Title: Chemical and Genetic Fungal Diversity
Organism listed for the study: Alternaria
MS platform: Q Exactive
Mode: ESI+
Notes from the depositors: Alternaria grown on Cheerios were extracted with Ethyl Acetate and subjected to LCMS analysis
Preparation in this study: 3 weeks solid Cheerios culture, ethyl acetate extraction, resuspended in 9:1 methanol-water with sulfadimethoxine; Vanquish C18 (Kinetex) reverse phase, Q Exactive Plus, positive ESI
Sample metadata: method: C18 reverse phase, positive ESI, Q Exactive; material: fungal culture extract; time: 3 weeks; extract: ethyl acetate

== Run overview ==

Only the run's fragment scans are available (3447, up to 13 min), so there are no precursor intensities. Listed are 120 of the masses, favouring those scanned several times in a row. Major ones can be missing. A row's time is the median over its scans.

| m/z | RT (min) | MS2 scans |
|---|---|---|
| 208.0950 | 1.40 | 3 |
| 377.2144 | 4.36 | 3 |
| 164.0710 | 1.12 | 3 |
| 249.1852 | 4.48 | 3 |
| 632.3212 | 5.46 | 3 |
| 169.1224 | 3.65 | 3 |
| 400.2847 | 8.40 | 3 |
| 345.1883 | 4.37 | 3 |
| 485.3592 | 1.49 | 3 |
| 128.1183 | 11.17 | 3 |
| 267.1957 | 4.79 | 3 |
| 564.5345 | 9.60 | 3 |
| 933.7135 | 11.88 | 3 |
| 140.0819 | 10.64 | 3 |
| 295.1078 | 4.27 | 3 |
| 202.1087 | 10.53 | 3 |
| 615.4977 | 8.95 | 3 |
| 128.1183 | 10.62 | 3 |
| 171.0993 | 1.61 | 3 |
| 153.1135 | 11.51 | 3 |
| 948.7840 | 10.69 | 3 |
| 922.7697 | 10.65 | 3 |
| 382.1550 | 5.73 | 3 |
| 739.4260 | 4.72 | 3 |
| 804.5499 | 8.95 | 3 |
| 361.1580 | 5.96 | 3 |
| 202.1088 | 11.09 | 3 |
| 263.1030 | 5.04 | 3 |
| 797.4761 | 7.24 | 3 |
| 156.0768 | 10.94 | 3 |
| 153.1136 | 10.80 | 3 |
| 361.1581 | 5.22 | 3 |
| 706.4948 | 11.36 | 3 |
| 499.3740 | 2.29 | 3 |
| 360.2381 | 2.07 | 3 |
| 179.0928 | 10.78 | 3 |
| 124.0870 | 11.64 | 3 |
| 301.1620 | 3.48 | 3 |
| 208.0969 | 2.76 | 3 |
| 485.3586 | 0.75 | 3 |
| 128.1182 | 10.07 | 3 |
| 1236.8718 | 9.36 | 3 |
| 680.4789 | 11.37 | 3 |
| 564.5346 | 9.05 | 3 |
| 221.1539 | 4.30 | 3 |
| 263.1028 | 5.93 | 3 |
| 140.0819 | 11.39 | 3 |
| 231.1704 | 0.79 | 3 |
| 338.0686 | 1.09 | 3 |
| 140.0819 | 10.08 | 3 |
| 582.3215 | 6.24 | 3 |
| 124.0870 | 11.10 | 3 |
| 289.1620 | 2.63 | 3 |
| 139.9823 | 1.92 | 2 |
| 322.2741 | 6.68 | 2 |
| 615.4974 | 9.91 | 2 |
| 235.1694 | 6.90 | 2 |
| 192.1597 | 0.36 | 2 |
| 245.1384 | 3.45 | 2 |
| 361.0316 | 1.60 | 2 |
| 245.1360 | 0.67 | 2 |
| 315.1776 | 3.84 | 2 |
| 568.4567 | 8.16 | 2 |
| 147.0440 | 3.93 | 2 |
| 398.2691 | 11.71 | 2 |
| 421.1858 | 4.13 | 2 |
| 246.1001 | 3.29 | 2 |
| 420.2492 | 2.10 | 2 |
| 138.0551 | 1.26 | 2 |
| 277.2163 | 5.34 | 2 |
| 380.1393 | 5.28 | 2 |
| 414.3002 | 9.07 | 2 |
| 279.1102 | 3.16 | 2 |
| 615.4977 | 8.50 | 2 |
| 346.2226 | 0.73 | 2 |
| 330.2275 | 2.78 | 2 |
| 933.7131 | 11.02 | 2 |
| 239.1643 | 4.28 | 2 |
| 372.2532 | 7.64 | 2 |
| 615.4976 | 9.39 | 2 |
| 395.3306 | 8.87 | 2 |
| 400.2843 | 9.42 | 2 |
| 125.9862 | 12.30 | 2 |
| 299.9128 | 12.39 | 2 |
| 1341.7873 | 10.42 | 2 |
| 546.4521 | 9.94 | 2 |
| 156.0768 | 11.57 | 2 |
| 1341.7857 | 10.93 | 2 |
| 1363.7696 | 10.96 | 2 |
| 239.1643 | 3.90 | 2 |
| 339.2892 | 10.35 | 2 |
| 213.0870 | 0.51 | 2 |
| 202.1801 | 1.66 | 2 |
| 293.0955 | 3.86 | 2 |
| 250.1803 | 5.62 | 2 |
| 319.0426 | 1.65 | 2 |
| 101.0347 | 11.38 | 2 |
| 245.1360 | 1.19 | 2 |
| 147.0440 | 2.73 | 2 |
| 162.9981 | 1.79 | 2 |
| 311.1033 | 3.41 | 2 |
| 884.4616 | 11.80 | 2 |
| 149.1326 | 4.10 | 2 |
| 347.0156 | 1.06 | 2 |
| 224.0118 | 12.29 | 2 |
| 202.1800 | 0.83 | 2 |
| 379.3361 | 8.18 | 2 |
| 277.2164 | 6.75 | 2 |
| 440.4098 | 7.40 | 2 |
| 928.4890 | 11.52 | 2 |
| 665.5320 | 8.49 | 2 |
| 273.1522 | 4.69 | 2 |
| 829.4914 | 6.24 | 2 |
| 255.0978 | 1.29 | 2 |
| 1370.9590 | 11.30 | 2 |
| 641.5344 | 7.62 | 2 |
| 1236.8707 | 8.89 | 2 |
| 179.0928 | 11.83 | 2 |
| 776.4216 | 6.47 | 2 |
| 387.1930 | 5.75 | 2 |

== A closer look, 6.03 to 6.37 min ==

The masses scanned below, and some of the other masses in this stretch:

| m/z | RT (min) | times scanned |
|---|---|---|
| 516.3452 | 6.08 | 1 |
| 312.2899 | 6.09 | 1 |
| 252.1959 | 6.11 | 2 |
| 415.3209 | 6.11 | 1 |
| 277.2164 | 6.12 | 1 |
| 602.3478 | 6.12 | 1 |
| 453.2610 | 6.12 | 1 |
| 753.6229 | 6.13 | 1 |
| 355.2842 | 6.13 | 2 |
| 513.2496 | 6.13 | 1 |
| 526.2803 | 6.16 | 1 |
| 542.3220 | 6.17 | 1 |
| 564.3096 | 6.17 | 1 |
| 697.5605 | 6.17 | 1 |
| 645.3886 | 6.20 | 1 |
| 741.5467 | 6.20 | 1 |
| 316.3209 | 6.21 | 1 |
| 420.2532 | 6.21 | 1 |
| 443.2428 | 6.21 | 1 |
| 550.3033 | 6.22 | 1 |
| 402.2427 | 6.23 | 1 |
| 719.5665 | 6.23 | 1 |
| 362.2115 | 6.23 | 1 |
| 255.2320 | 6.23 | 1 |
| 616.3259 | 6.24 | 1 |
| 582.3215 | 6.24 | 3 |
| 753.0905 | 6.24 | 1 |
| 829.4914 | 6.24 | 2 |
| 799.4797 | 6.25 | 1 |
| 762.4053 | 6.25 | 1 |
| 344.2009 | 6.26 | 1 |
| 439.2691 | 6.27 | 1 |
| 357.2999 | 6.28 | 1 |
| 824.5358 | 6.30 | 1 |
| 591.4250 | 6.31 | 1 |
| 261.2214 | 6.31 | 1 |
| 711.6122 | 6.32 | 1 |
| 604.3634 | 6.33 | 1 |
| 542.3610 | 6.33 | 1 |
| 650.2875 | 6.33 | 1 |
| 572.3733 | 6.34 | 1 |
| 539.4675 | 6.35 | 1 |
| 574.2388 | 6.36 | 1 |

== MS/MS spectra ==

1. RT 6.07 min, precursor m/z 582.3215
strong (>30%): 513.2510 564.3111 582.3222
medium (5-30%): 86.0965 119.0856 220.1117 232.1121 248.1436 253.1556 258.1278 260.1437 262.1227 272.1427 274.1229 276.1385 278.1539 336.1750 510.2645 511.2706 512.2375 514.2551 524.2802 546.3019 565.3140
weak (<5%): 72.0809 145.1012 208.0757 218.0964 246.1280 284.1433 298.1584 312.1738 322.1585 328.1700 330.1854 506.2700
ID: Best ion formula, uncertain: C37H44NO5+. Confidence 0.88.

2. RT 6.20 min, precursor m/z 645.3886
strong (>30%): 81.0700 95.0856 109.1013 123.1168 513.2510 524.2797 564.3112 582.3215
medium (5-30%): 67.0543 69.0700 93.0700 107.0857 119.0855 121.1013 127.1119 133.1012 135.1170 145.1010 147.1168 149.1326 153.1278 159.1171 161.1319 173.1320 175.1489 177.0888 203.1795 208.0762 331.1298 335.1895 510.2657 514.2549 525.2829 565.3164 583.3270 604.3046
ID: Fragments with one fitting formula: 135.1170 C10H15+, 123.1168 C9H15+, 109.1013 C8H13+, 95.0856 C7H11+, 81.0700 C6H9+.

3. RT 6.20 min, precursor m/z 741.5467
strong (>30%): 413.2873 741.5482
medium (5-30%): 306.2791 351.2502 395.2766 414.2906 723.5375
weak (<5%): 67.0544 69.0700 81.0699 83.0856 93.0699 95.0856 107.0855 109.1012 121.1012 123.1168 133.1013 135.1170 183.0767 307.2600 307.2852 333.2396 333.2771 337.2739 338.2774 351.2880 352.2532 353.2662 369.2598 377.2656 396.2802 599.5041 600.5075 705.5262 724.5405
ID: Precursor loses H2O to 723.5375. Fragments with one fitting formula: 109.1012 C8H13+, 95.0856 C7H11+, 81.0699 C6H9+.

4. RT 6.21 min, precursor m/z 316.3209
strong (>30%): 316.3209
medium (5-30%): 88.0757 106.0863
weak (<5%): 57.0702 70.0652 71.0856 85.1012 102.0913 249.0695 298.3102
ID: Composition C19H42NO2+; not identified further. Confidence 1.00.

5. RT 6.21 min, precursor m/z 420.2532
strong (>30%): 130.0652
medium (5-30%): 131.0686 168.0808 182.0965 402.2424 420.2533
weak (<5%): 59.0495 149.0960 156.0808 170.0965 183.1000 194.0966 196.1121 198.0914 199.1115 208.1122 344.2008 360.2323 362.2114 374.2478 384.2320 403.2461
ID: C27H34NO3+; most likely C27H33NO3 as [M+H]+. No structure assigned. Confidence 0.93.
Structure candidates for C27H33NO3 [M+H]+, most likely first:
- 8% 13-Desoxypaxilline, CC(C)(O)C1OC2CCC3(C)C(CCC4Cc5c([nH]c6ccccc56)C43C)C2=CC1=O
- 4% CC(C)C1OC2CCC3(C)C(O)(CCC4Cc5c([nH]c6ccccc56)C43C)C2=CC1=O (in silico)
- 88% something else

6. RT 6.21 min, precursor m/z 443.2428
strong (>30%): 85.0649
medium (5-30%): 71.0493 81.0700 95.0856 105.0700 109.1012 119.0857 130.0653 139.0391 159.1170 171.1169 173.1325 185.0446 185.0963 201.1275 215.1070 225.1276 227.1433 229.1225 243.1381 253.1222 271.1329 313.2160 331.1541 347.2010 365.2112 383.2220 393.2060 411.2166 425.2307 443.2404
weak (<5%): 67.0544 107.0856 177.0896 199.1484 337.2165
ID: Best ion formula, uncertain: C26H35O6+. This ion alone may not settle the call. Confidence 0.64.

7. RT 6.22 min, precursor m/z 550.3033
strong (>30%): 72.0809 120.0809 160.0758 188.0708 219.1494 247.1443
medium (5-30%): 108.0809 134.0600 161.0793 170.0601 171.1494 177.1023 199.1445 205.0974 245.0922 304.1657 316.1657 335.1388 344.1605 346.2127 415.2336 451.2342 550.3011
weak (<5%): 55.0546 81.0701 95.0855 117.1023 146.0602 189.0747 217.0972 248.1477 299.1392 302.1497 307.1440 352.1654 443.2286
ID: C30H40N5O5+; most likely C30H39N5O5 as [M+H]+. No structure assigned. This scan alone may not settle the call. Confidence 0.75.

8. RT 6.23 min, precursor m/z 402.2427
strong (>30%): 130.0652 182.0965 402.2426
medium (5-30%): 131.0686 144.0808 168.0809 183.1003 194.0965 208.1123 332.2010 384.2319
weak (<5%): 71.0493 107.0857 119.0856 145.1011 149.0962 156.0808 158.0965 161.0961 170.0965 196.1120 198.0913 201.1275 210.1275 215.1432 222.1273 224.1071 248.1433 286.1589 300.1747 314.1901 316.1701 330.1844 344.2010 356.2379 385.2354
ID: Comes out with scan 5, and the two masses fit one molecule, C27H33NO3, as [M+H]+ there and [M+H-H2O]+ here. The ion is then C27H32NO2+.
Structure candidates for C27H31NO2 [M+H]+, most likely first:
- 10% C=C(C)C1OC2CCC3(C)C(CCC4Cc5c([nH]c6ccccc56)C43C)C2=CC1=O (in silico)
- 90% something else

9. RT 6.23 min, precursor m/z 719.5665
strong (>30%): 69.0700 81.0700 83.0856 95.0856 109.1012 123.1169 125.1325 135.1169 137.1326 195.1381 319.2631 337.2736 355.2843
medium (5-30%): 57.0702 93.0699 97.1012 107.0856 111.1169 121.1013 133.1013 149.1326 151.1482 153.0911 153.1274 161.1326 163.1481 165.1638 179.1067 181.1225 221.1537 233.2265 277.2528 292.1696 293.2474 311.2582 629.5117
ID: Ranked ion formulas (unconfirmed): C40H79O10+, score 0.85. Top candidate: [M+H]+ of C40H78O10. Fragments with one fitting formula: 125.1325 C9H17+, 123.1169 C9H15+, 109.1012 C8H13+, 95.0856 C7H11+, 69.0700 C5H9+.

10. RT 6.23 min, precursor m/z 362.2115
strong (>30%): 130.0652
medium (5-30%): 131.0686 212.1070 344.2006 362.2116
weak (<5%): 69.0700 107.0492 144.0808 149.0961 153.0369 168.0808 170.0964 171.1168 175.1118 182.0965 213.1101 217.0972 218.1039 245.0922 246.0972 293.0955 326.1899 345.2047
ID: C24H28NO2+; most likely C24H27NO2 as [M+H]+. No structure assigned. Confidence 0.87. Likely class: Indoles and derivatives.
Structure candidates for C24H27NO2 [M+H]+, most likely first:
- 9% CC12c3[nH]c4ccccc4c3CC1CCC1(O)C3=CC(=O)CC3CCC12C (in silico)
- 3% CC12c3[nH]c4ccccc4c3CC1C=CC1(O)C3=CCCOC3CCC12C (in silico)
- 88% something else

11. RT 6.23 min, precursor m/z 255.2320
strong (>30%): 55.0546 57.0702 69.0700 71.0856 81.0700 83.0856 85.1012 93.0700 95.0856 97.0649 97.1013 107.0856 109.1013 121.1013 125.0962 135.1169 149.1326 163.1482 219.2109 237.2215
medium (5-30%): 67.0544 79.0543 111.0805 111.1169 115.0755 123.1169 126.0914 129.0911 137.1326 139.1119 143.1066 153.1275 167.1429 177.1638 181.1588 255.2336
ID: Composition C16H31O2+; not identified further. Confidence 1.00. Likely class: Fatty Acyls.

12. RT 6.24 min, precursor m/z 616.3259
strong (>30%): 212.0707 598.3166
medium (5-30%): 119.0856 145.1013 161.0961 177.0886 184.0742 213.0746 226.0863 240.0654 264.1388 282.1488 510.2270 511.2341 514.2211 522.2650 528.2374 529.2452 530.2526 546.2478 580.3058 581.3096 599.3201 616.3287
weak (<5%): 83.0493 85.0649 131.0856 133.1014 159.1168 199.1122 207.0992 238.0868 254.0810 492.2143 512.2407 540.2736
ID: Precursor loses H2O to 598.3166, 2 H2O to 580.3058. Fragments with one fitting formula: 145.1013 C11H13+, 119.0856 C9H11+.

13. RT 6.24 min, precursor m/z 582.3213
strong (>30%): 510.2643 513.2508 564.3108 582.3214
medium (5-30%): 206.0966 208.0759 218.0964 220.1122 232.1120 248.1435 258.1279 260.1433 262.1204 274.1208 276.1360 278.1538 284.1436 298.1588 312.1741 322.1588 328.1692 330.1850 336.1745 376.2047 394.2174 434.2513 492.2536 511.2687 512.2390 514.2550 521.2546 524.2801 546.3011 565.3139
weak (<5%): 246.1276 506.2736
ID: Best ion formula, uncertain: C37H44NO5+. Confidence 0.88.

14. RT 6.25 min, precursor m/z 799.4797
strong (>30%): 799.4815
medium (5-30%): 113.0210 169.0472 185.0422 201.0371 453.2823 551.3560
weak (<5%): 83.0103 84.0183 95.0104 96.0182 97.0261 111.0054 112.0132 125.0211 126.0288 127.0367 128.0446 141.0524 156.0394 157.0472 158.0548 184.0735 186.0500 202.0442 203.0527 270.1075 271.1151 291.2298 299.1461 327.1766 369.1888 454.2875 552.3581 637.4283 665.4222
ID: Best ion formula, uncertain: C40H72NaO14+. Confidence 0.56.
Structure candidates for C40H72O14 [M+Na]+, most likely first:
- 27% Roselipin 1B, CCC(C)CC(C)CC(C)C(OC1OC(CO)C(O)C(O)C1O)C(C)C=C(C)C(O)C(C)C=C(C)C(O)C(C)C=C(C)C(=O)OCC(O)C(O)C(O)CO
- 3% CCC(C)CC(C)CC(C)C(OC1OC(CO)C(O)C(O)C1O)C(C)C=C(C)CC(C)(O)C=C(C)C(O)C(C)C=C(C)C(=O)OCC(O)C(O)C(O)CO
- 70% something else

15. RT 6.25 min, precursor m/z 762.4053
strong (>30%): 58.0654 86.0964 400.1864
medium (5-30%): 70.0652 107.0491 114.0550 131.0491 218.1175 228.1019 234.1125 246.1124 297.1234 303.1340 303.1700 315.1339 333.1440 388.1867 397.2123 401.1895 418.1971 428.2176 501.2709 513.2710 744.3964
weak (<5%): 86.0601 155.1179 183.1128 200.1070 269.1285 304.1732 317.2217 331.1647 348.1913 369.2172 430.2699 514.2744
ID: Fragments with one fitting formula: 114.0550 C5H8NO2+, 107.0491 C7H7O+, 86.0964 C5H12N+, 70.0652 C4H8N+, 58.0654 C3H8N+. Commonly read as 86.0964 (leucine or isoleucine immonium), 70.0652 (proline immonium), though other structures fit.

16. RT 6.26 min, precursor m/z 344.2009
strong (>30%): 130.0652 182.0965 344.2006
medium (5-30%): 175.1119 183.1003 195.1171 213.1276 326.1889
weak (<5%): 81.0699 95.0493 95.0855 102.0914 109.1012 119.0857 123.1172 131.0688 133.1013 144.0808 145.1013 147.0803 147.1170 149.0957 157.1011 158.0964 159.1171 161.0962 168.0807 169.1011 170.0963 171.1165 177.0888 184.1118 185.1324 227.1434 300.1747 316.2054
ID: Comes out with scan 10, and together they fit one molecule, C24H27NO2, as [M+H]+ there and [M+H-H2O]+ here. So this ion is probably C24H26NO+.

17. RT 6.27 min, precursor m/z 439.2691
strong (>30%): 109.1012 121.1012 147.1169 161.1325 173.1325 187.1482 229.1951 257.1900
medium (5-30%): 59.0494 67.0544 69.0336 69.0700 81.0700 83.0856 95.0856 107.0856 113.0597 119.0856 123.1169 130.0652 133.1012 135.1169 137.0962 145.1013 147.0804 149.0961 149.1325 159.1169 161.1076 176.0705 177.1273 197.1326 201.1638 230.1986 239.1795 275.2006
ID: C24H39O7+; most likely C24H38O7 as [M+H]+. No structure assigned. Confidence 0.82.

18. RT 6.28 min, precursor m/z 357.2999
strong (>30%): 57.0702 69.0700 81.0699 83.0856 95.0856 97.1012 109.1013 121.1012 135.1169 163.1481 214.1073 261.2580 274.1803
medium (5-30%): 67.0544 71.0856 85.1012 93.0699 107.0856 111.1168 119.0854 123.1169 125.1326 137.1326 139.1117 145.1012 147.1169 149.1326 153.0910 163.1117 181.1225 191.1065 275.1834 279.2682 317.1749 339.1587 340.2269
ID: C21H41O4+; most likely C21H40O4 as [M+H]+. No structure assigned. Confidence 0.92.

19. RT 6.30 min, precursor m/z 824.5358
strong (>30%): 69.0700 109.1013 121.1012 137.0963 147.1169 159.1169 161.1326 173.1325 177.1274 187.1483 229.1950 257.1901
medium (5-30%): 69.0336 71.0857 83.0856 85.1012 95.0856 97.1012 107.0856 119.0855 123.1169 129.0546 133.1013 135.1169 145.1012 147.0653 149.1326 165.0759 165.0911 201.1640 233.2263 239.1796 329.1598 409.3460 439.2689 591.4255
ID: Tentatively CCC(C)CC(C)CC(C)C(OC1OC(CO)C(O)C(O)C1O)C(C)C=C(C)C(O)C(C)C=C(C)C(O)C(C)C=C(C)C(=O)OCC(O)C(O)C(O)C(O)CO or a related isomer (C41H74O15, [M+NH4]+). Confidence 0.51. Likely class: Prenol lipids.

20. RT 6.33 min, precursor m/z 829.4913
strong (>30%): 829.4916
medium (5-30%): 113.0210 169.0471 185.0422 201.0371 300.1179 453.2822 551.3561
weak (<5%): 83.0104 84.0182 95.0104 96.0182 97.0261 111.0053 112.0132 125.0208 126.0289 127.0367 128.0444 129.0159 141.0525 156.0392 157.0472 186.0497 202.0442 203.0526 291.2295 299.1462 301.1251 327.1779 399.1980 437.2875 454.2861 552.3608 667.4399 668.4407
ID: Comes out with scan 19, and the two masses fit one molecule, C41H74O15, as [M+NH4]+ there and [M+Na]+ here. Going by this scan only: Tentatively CCC(C)CC(C)CC(C)C(OC1OC(CO)C(O)C(O)C1O)C(C)C=C(C)C(O)C(C)C=C(C)C(O)C(C)C=C(C)C(=O)OC(CO)C(O)C(O)C(O)CO or a related isomer (C41H74O15, [M+Na]+). Confidence 0.51. Likely class: Prenol lipids.

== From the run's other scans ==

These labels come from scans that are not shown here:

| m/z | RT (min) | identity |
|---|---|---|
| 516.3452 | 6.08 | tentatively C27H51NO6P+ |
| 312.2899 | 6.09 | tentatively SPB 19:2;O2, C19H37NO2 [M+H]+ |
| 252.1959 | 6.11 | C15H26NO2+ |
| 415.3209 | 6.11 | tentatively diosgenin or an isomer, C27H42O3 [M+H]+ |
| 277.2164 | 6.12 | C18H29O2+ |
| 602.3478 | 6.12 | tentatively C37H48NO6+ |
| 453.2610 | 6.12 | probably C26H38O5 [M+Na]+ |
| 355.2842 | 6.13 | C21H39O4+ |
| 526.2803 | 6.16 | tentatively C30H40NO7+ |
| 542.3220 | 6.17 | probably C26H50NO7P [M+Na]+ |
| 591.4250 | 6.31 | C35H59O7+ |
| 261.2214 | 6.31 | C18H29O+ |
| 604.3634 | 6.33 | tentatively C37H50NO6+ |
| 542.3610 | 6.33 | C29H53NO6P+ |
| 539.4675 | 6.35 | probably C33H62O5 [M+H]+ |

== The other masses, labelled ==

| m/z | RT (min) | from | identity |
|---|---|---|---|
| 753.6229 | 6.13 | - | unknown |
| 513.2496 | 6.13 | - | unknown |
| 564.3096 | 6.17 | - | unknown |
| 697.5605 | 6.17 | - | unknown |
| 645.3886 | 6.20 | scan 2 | unknown |
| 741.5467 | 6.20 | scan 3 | unknown |
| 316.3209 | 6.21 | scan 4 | C19H42NO2+ |
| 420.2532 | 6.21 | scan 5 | probably C27H33NO3 [M+H]+ |
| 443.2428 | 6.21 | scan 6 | tentatively C26H35O6+ |
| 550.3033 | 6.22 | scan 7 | probably C30H39N5O5 [M+H]+ |
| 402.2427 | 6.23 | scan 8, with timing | probably [M+H-H2O]+ of the molecule that gives 420.2532 (C27H33NO3) |
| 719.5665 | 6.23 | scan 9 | unknown |
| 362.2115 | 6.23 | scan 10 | probably C24H27NO2 [M+H]+ |
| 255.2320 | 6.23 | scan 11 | C16H31O2+ |
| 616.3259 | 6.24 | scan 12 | unknown |
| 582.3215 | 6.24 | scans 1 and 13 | tentatively C37H44NO5+ |
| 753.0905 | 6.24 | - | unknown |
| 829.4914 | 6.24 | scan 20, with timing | tentatively CCC(C)CC(C)CC(C)C(OC1OC(CO)C(O)C(O)C1O)C(C)C=C(C)C(O)C(C)C=C(C)C(O)C(C)C=C(C)C(=O)OC(CO)C(O)C(O)C(O)CO or an isomer, C41H74O15 [M+Na]+, though it may just be [M+Na]+ of the molecule that gives 824.5358 (C41H74O15) |
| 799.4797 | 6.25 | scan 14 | tentatively C40H72NaO14+ |
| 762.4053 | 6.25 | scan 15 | unknown |
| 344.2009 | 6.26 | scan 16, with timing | probably [M+H-H2O]+ of the molecule that gives 362.2115 (C24H27NO2) |
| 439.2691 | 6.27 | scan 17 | probably C24H38O7 [M+H]+ |
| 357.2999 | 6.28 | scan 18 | probably C21H40O4 [M+H]+ |
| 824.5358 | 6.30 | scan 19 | tentatively CCC(C)CC(C)CC(C)C(OC1OC(CO)C(O)C(O)C1O)C(C)C=C(C)C(O)C(C)C=C(C)C(O)C(C)C=C(C)C(=O)OCC(O)C(O)C(O)C(O)CO or an isomer, C41H74O15 [M+NH4]+ |
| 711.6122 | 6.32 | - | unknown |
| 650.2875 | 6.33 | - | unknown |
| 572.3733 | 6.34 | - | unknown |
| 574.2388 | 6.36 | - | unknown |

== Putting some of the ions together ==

- At 6.21 min, 2 masses probably come from one molecule, C27H33NO3: 420.2532 [M+H]+ and 402.2427 [M+H-H2O]+.
- At 6.23 min, 2 masses probably come from one molecule, C24H27NO2: 362.2115 [M+H]+ and 344.2009 [M+H-H2O]+.